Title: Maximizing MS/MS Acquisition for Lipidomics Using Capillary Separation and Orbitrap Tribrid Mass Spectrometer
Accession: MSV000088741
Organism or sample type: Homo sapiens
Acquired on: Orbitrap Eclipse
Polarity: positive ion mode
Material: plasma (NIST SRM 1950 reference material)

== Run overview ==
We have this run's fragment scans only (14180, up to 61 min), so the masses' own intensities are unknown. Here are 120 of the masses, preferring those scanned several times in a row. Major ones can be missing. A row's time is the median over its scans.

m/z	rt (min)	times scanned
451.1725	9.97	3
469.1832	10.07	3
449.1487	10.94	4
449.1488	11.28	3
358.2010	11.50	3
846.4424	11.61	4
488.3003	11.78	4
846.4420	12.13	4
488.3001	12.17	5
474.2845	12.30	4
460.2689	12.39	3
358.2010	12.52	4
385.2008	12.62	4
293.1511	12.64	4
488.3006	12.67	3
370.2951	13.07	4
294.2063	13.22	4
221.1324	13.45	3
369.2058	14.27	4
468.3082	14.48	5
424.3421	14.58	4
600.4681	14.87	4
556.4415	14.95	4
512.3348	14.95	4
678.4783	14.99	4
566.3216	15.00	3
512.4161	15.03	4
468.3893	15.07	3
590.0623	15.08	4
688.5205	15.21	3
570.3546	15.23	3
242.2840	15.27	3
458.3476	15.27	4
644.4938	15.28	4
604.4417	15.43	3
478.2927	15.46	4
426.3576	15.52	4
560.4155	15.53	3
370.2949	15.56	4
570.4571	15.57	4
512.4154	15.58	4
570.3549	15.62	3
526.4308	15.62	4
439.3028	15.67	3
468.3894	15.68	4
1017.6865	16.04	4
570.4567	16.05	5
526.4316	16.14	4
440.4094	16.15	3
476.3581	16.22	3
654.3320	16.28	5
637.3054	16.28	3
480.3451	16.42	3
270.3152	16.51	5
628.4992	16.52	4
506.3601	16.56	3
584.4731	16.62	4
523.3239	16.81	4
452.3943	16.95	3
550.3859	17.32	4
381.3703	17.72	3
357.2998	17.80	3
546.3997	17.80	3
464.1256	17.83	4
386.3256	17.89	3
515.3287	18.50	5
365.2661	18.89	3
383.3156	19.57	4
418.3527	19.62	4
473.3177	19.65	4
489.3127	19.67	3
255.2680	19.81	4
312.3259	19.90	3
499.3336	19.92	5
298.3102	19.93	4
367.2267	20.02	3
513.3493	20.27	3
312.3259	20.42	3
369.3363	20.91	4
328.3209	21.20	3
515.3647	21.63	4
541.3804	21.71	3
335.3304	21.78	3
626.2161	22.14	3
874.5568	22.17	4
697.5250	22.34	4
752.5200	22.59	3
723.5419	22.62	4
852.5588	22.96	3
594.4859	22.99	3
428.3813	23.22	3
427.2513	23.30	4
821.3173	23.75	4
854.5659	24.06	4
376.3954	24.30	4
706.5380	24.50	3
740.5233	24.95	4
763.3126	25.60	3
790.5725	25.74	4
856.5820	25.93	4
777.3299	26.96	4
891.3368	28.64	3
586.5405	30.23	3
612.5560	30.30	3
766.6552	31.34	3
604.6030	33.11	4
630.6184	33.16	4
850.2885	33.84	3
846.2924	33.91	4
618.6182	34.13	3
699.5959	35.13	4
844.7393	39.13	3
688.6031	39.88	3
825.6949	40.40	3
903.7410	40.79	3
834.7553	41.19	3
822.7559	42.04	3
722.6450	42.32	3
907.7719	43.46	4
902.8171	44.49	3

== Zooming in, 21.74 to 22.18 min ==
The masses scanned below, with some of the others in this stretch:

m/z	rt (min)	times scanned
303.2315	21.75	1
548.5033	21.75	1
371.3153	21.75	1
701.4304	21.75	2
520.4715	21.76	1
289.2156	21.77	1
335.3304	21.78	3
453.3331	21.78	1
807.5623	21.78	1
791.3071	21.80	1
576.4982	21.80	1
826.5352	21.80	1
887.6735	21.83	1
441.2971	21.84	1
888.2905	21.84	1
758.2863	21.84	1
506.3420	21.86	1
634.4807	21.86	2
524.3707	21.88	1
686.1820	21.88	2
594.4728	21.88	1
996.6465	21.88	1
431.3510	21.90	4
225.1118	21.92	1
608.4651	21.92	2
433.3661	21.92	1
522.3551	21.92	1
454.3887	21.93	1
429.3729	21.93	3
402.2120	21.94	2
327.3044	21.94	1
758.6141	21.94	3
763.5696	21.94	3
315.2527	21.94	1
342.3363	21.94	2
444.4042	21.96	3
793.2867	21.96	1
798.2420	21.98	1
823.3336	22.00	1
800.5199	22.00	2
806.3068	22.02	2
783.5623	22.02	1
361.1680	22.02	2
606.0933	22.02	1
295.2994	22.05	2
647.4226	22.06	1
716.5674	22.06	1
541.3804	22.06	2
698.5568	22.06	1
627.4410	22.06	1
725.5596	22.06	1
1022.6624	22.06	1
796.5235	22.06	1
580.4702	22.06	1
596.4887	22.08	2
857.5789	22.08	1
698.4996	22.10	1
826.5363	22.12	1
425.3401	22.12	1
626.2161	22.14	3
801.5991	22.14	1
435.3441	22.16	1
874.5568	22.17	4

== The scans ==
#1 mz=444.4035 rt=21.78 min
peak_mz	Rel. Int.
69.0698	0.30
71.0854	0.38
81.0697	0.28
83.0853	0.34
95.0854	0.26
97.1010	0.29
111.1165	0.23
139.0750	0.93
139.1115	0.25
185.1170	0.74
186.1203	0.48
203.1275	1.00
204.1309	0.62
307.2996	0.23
Likely formula C26H50O4 ([M+NH4]+, ion C26H54NO4+). This scan alone may not settle the call.
Chance of each structure for C26H50O4 [M+NH4]+:
  bis (2ethylhexyl) sebacate, CCCCC(CC)COC(=O)CCCCCCCCC(=O)OCC(CC)CCCC 0.18
  Dioctyl sebacate, CCCCCCCCOC(=O)CCCCCCCCC(=O)OCCCCCCCC 0.07
  other 0.75
Peak assignments:
  203.1275: C10H19O4+
  185.1170: C10H17O3+
  139.1115: C9H15O+
  139.0750: C8H11O2+
  111.1165: C8H15+
  97.1010: C7H13+
  95.0854: C7H11+
  83.0853: C6H11+
  81.0697: C6H9+
  71.0854: C5H11+
  69.0698: C5H9+

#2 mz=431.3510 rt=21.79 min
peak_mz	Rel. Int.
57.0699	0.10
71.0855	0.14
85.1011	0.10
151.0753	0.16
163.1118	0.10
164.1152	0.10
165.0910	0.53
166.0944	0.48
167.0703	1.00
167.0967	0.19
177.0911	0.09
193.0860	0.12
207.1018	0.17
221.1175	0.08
The ion is C28H47O3+. This scan alone may not settle the call.
Chance of each structure for C28H46O3 [M+H]+:
  CC(=CCC1=C(O)C(C)=C(C)C(=O)C1=O)CCCC(C)CCCC(C)CCCC(C)C 0.10
  CC1=C(C)C2=C(CCC(C)(CCCC(C)CCCC(C)CCCC(C)C)O2)C(=O)C1=O 0.03
  Cc1c(O)cc2c(c1C)OC(C)(CCCC(C)CCCC(C)CCCC(C)C)CC2=O 0.03
  other 0.84
Peak assignments:
  221.1175: C13H17O3+
  207.1018: C12H15O3+
  193.0860: C11H13O3+
  177.0911: C11H13O2+
  167.0703: C9H11O3+
  165.0910: C10H13O2+
  163.1118: C11H15O+
  151.0753: C9H11O2+
  85.1011: C6H13+
  71.0855: C5H11+
  57.0699: C4H9+

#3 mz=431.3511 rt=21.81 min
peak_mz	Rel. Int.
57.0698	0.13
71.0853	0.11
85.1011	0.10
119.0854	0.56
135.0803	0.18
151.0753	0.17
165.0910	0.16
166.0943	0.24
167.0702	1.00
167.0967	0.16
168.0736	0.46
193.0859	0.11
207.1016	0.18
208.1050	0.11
The ion is C28H47O3+.
Chance of each structure for C28H46O3 [M+H]+:
  CC(=CCC1=C(O)C(C)=C(C)C(=O)C1=O)CCCC(C)CCCC(C)CCCC(C)C 0.12
  CC1=C(C)C2=C(CCC(C)(CCCC(C)CCCC(C)CCCC(C)C)O2)C(=O)C1=O 0.03
  Cc1c(O)cc2c(c1C)OC(C)(CCCC(C)CCCC(C)CCCC(C)C)CC2=O 0.03
  other 0.82
Peak assignments:
  207.1016: C12H15O3+
  193.0859: C11H13O3+
  167.0702: C9H11O3+
  165.0910: C10H13O2+
  151.0753: C9H11O2+
  135.0803: C9H11O+
  119.0854: C9H11+
  85.1011: C6H13+
  71.0853: C5H11+
  57.0698: C4H9+

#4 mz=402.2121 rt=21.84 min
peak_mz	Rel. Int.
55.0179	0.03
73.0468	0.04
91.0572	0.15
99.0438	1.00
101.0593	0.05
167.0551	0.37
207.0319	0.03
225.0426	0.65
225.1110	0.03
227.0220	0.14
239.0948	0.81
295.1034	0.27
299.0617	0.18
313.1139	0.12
Likely siloxane background ion.

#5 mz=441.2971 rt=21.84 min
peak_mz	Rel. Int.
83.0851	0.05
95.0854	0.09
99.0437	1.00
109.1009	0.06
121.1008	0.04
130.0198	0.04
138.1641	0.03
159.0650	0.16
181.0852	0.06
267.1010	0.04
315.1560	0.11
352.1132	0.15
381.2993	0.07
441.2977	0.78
Formula candidates: C26H42NaO4+, score 0.20. By mass alone: 159.0650 C7H11O4+, 109.1009 C8H13+, 99.0437 C5H7O2+, 95.0854 C7H11+.

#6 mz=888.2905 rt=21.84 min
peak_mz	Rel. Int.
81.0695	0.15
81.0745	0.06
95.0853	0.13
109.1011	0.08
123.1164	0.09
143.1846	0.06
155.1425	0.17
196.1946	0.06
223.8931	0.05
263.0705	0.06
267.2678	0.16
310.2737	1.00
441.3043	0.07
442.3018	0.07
By mass alone: 155.1425 C10H19O+, 123.1164 C9H15+, 109.1011 C8H13+, 95.0853 C7H11+, 81.0695 C6H9+.

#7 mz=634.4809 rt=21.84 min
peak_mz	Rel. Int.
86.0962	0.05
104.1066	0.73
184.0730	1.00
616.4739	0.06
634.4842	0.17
Likely formula C34H68NO7P ([M+H]+, ion C34H69NO7P+).
Peak assignments:
  634.4842: C34H69NO7P+ (precursor)
  184.0730: C5H15NO4P+
  104.1066: C5H14NO+
  86.0962: C5H12N+

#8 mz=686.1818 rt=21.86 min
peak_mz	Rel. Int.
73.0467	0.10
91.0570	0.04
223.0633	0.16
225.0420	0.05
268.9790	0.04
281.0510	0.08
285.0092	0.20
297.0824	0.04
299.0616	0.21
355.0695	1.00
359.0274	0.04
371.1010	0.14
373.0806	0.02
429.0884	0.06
Likely siloxane background ion.

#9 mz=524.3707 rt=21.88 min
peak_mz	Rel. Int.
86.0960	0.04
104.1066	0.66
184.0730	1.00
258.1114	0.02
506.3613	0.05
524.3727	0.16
lysophosphatidylcholine; LPC 18:0; C26H54NO7P; [M+H]+.
Peak assignments:
  524.3727: C26H55NO7P+ (precursor)
  184.0730: C5H15NO4P+
  104.1066: C5H14NO+
  86.0960: C5H12N+

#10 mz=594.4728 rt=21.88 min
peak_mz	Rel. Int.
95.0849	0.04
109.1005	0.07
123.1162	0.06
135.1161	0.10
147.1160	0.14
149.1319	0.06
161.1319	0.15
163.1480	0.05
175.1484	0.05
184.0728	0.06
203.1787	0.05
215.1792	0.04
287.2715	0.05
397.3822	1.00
Likely Daucosterol, CCC(CCC(C)C1CCC2C3CC=C4CC(OC5OC(CO)C(O)C(O)C5O)CCC4(C)C3CCC12C)C(C)C or a close isomer (C35H60O6, [M+NH4]+).
Chance of each structure for C35H60O6 [M+NH4]+:
  Daucosterol, CCC(CCC(C)C1CCC2C3CC=C4CC(OC5OC(CO)C(O)C(O)C5O)CCC4(C)C3CCC12C)C(C)C 0.44
  CCC(CCC(C)C1CCC2C3CC=C4CC(OC5C(O)C(O)OC(CO)C5O)CCC4(C)C3CCC12C)C(C)C 0.05
  CCC(CCC(C)C1CCC2(C)C3CC=C4CC(OC5OC(CO)C(O)C(O)C5O)CCC4C3CCC12C)C(C)C 0.04
  other 0.47
Peak assignments:
  397.3822: C29H49+
  287.2715: C21H35+
  215.1792: C16H23+
  203.1787: C15H23+
  175.1484: C13H19+
  163.1480: C12H19+
  161.1319: C12H17+
  149.1319: C11H17+
  147.1160: C11H15+
  135.1161: C10H15+
  123.1162: C9H15+
  109.1005: C8H13+
  95.0849: C7H11+

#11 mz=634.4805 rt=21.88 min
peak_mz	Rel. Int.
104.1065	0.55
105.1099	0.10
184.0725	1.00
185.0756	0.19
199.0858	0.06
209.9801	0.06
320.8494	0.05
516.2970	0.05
Likely formula C34H68NO7P ([M+H]+, ion C34H69NO7P+). Class: Glycerophospholipids.
Peak assignments:
  184.0725: C5H15NO4P+
  104.1065: C5H14NO+

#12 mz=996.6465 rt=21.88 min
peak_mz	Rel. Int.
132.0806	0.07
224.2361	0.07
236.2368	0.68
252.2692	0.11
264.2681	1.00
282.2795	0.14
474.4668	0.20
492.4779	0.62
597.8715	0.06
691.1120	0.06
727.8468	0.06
Likely formula C50H93NO18 ([M+H]+, ion C50H94NO18+).
Peak assignments:
  492.4779: C32H62NO2+
  474.4668: C32H60NO+
  264.2681: C18H34N+
  236.2368: C16H30N+
  224.2361: C15H30N+
  132.0806: C9H10N+

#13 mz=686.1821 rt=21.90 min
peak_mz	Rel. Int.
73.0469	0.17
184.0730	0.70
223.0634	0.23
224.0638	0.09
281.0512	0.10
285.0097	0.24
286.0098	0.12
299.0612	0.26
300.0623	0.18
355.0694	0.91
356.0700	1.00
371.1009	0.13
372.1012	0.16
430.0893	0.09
Likely siloxane background ion.

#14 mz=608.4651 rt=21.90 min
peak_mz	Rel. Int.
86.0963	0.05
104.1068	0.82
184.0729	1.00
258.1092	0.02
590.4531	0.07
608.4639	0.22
lysophosphatidylcholine; LPC 24:0; C32H66NO7P; [M+H]+.
Peak assignments:
  608.4639: C32H67NO7P+ (precursor)
  590.4531: C32H65NO6P+
  184.0729: C5H15NO4P+
  104.1068: C5H14NO+
  86.0963: C5H12N+

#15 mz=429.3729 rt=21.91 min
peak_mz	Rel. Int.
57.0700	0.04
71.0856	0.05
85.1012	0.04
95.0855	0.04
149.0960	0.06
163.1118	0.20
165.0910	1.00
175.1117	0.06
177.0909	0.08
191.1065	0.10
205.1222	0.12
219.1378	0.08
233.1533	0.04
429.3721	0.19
The ion is C29H49O2+.
Peak assignments:
  429.3721: C29H49O2+ (precursor)
  233.1533: C15H21O2+
  219.1378: C14H19O2+
  205.1222: C13H17O2+
  191.1065: C12H15O2+
  177.0909: C11H13O2+
  175.1117: C12H15O+
  165.0910: C10H13O2+
  163.1118: C11H15O+
  149.0960: C10H13O+
  85.1012: C6H13+
  71.0856: C5H11+

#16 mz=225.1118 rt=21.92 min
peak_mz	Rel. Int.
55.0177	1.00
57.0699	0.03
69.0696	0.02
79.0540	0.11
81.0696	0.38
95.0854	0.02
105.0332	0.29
The ion is C12H17O4+.
Peak assignments:
  105.0332: C7H5O+
  81.0696: C6H9+
  79.0540: C6H7+
  55.0177: C3H3O+

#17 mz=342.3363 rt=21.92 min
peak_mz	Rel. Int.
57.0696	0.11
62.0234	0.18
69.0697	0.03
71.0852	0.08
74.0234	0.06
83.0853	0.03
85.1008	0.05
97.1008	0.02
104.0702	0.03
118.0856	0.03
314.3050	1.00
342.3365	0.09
Likely formula C21H43NO2 ([M+H]+, ion C21H44NO2+).
Peak assignments:
  342.3365: C21H44NO2+ (precursor)
  314.3050: C19H40NO2+
  85.1008: C6H13+
  74.0234: C2H4NO2+
  71.0852: C5H11+
  62.0234: CH4NO2+
  57.0696: C4H9+

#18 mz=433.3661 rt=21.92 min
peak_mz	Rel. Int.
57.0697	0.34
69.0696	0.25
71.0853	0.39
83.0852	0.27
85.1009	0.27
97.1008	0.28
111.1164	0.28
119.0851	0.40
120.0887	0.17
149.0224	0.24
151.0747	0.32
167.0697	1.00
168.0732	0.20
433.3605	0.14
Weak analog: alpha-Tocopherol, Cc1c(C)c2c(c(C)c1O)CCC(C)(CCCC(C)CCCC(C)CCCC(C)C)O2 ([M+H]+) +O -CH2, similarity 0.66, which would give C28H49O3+. Formula candidates: C28H49O3+, score 0.35. By mass alone: 119.0851 C9H11+, 111.1164 C8H15+, 97.1008 C7H13+, 85.1009 C6H13+, 83.0852 C6H11+, 71.0853 C5H11+, 69.0696 C5H9+, 57.0697 C4H9+.

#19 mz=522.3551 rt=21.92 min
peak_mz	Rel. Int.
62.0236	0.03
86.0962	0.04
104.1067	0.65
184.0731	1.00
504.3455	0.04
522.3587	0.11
LPC 18:1, C26H52NO7P, [M+H]+; lysophosphatidylcholine by its class-specific fragments.
Peak assignments:
  522.3587: C26H53NO7P+ (precursor)
  184.0731: C5H15NO4P+
  104.1067: C5H14NO+

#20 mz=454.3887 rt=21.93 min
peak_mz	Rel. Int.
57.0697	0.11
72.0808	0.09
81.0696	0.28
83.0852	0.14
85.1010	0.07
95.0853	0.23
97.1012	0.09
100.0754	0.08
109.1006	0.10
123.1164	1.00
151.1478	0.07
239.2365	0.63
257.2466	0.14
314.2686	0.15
The ion is C27H52NO4+.
Peak assignments:
  314.2686: C18H36NO3+
  257.2466: C16H33O2+
  239.2365: C16H31O+
  151.1478: C11H19+
  123.1164: C9H15+
  109.1006: C8H13+
  100.0754: C5H10NO+
  97.1012: C7H13+
  95.0853: C7H11+
  85.1010: C6H13+
  83.0852: C6H11+
  81.0696: C6H9+
  72.0808: C4H10N+
  57.0697: C4H9+

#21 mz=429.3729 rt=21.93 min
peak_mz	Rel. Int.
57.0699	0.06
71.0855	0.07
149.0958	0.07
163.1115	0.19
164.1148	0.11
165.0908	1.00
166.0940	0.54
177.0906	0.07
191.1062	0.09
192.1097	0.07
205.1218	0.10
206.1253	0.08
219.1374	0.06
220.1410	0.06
The ion is C29H49O2+.
Chance of each structure for C29H48O2 [M+H]+:
  Cc1c(C)c2c(c(C)c1O)CCC(C)(C=CCC(C)CCCC(C)CCCC(C)C)O2 0.26
  other 0.74
Peak assignments:
  219.1374: C14H19O2+
  205.1218: C13H17O2+
  191.1062: C12H15O2+
  177.0906: C11H13O2+
  165.0908: C10H13O2+
  163.1115: C11H15O+
  149.0958: C10H13O+
  71.0855: C5H11+
  57.0699: C4H9+

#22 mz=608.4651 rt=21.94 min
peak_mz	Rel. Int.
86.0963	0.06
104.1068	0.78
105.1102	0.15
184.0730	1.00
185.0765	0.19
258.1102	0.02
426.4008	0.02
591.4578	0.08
lysophosphatidylcholine; LPC 24:0; C32H66NO7P; [M+H]+.
Peak assignments:
  184.0730: C5H15NO4P+
  104.1068: C5H14NO+
  86.0963: C5H12N+

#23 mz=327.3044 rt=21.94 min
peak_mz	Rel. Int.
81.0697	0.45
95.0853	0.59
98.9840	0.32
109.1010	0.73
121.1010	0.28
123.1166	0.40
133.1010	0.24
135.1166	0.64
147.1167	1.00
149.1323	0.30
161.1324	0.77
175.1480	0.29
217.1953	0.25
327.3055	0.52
The ion is C24H39+.
Peak assignments:
  327.3055: C24H39+ (precursor)
  217.1953: C16H25+
  175.1480: C13H19+
  161.1324: C12H17+
  149.1323: C11H17+
  147.1167: C11H15+
  135.1166: C10H15+
  133.1010: C10H13+
  123.1166: C9H15+
  121.1010: C9H13+
  109.1010: C8H13+
  95.0853: C7H11+
  81.0697: C6H9+

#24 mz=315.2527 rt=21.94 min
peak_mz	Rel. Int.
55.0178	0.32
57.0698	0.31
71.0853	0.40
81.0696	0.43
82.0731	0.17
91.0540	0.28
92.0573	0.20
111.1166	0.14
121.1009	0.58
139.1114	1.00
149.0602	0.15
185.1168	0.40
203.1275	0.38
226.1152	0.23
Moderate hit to Dibutyl sebacate, CCCCOC(=O)CCCCCCCCC(=O)OCCCC; C18H34O4 as [M+H]+. The formula is firmer than the structure.
Peak assignments:
  203.1275: C10H19O4+
  185.1168: C10H17O3+
  139.1114: C9H15O+
  121.1009: C9H13+
  111.1166: C8H15+
  91.0540: C7H7+
  81.0696: C6H9+
  57.0698: C4H9+
  55.0178: C3H3O+

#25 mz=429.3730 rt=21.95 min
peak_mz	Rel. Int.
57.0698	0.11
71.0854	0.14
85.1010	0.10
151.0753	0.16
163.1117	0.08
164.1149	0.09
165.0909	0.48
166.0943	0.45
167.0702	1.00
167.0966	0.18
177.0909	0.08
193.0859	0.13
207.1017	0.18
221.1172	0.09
Best ion formula, uncertain: C29H49O2+. Much of the strong signal is not assigned to this ion.

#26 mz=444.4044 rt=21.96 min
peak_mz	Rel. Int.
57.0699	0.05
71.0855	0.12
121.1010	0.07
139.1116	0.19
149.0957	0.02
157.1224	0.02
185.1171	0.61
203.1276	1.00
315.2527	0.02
The ion is C26H54NO4+.
Peak assignments:
  203.1276: C10H19O4+
  185.1171: C10H17O3+
  139.1116: C9H15O+
  121.1010: C9H13+
  71.0855: C5H11+
  57.0699: C4H9+

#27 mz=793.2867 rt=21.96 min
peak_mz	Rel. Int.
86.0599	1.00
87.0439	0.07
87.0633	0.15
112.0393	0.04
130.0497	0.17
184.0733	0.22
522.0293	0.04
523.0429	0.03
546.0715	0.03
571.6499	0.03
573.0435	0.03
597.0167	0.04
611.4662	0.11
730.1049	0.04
By mass alone: 130.0497 C5H8NO3+, 87.0439 C4H7O2+, 86.0599 C4H8NO+.

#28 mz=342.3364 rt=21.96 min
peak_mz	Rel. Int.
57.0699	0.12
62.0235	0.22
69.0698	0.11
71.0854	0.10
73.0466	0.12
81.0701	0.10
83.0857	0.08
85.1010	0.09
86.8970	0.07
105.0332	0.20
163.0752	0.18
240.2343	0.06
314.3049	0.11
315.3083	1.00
The ion is C21H44NO2+. This scan alone may not settle the call. Much of the strong signal is not assigned to this ion.

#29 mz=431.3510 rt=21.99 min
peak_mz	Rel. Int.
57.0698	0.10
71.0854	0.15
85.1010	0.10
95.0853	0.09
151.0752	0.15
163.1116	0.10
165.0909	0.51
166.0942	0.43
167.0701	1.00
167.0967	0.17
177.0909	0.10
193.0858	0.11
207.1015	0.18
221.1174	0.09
The ion is C28H47O3+. This scan alone may not settle the call.
Chance of each structure for C28H46O3 [M+H]+:
  CC(=CCC1=C(O)C(C)=C(C)C(=O)C1=O)CCCC(C)CCCC(C)CCCC(C)C 0.10
  CC1=C(C)C2=C(CCC(C)(CCCC(C)CCCC(C)CCCC(C)C)O2)C(=O)C1=O 0.03
  Cc1c(O)cc2c(c1C)OC(C)(CCCC(C)CCCC(C)CCCC(C)C)CC2=O 0.03
  other 0.84
Peak assignments:
  221.1174: C13H17O3+
  207.1015: C12H15O3+
  193.0858: C11H13O3+
  177.0909: C11H13O2+
  167.0701: C9H11O3+
  165.0909: C10H13O2+
  163.1116: C11H15O+
  151.0752: C9H11O2+
  95.0853: C7H11+
  85.1010: C6H13+
  71.0854: C5H11+
  57.0698: C4H9+

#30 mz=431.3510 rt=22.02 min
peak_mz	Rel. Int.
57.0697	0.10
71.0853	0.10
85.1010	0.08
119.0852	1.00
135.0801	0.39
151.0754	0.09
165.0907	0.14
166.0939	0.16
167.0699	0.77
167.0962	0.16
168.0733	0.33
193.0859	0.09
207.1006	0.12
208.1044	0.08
The ion is C28H47O3+.
Chance of each structure for C28H46O3 [M+H]+:
  CC(=CCC1=C(O)C(C)=C(C)C(=O)C1=O)CCCC(C)CCCC(C)CCCC(C)C 0.12
  CC1=C(C)C2=C(CCC(C)(CCCC(C)CCCC(C)CCCC(C)C)O2)C(=O)C1=O 0.03
  Cc1c(O)cc2c(c1C)OC(C)(CCCC(C)CCCC(C)CCCC(C)C)CC2=O 0.03
  other 0.82
Peak assignments:
  207.1006: C12H15O3+
  193.0859: C11H13O3+
  167.0699: C9H11O3+
  165.0907: C10H13O2+
  151.0754: C9H11O2+
  135.0801: C9H11O+
  119.0852: C9H11+
  85.1010: C6H13+
  71.0853: C5H11+
  57.0697: C4H9+

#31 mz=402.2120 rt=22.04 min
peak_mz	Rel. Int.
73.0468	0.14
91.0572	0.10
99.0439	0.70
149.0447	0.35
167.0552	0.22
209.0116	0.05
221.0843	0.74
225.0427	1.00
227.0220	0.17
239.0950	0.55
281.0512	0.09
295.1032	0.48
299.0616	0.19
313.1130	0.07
Likely siloxane background ion.

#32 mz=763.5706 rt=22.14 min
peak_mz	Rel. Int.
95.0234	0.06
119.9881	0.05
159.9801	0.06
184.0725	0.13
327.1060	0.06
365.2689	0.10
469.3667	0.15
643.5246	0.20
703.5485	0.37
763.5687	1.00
Losses from the precursor: C2H4O2 to 703.5485. By mass alone: 95.0234 C4H3N2O+.

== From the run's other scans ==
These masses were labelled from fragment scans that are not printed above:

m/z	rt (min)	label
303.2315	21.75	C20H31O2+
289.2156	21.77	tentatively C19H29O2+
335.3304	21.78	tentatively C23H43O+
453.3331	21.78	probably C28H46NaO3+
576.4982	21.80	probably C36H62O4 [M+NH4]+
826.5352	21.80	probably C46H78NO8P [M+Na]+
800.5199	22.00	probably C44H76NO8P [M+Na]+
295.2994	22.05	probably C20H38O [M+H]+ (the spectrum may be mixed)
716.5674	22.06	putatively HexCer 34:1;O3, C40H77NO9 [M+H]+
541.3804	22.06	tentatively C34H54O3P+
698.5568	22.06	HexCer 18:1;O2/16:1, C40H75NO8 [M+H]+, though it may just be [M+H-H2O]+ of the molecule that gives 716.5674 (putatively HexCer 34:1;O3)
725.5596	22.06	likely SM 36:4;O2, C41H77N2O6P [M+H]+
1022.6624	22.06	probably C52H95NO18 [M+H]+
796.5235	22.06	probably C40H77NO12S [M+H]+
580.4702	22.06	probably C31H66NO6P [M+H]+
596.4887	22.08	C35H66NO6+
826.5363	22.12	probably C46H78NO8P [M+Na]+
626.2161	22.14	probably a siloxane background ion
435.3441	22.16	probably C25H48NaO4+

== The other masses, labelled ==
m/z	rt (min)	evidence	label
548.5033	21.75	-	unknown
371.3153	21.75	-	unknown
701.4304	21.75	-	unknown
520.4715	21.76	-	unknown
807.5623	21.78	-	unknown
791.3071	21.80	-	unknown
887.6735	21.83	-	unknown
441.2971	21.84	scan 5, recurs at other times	unknown (perhaps background, or a peak's tail)
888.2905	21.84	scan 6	unknown
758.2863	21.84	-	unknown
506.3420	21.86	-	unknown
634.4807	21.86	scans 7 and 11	probably C34H68NO7P [M+H]+
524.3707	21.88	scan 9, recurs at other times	LPC 18:0, C26H54NO7P [M+H]+ (perhaps background, or a peak's tail)
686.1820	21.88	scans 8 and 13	probably a siloxane background ion
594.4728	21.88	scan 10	likely Daucosterol or an isomer, C35H60O6 [M+NH4]+
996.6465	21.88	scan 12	probably C50H93NO18 [M+H]+
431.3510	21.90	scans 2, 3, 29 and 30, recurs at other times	probably C28H47O3+ (perhaps background, or a peak's tail)
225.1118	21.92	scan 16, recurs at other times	C12H17O4+ (perhaps background, or a peak's tail)
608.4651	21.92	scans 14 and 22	LPC 24:0, C32H66NO7P [M+H]+
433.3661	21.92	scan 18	unknown
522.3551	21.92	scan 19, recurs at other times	LPC 18:1, C26H52NO7P [M+H]+ (perhaps background, or a peak's tail)
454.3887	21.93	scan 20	C27H52NO4+
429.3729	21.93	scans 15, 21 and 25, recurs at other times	C29H49O2+ (perhaps background, or a peak's tail)
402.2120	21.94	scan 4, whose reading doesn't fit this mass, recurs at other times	unknown (perhaps background, or a peak's tail)
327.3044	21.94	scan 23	C24H39+
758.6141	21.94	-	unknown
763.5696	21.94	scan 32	unknown
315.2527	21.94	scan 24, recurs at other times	tentatively Dibutyl sebacate or an isomer, C18H34O4 [M+H]+, usually a lab contaminant (perhaps background, or a peak's tail)
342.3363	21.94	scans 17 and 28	probably C21H43NO2 [M+H]+
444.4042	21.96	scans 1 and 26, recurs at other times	probably C26H50O4 [M+NH4]+ (perhaps background, or a peak's tail)
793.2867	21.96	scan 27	unknown
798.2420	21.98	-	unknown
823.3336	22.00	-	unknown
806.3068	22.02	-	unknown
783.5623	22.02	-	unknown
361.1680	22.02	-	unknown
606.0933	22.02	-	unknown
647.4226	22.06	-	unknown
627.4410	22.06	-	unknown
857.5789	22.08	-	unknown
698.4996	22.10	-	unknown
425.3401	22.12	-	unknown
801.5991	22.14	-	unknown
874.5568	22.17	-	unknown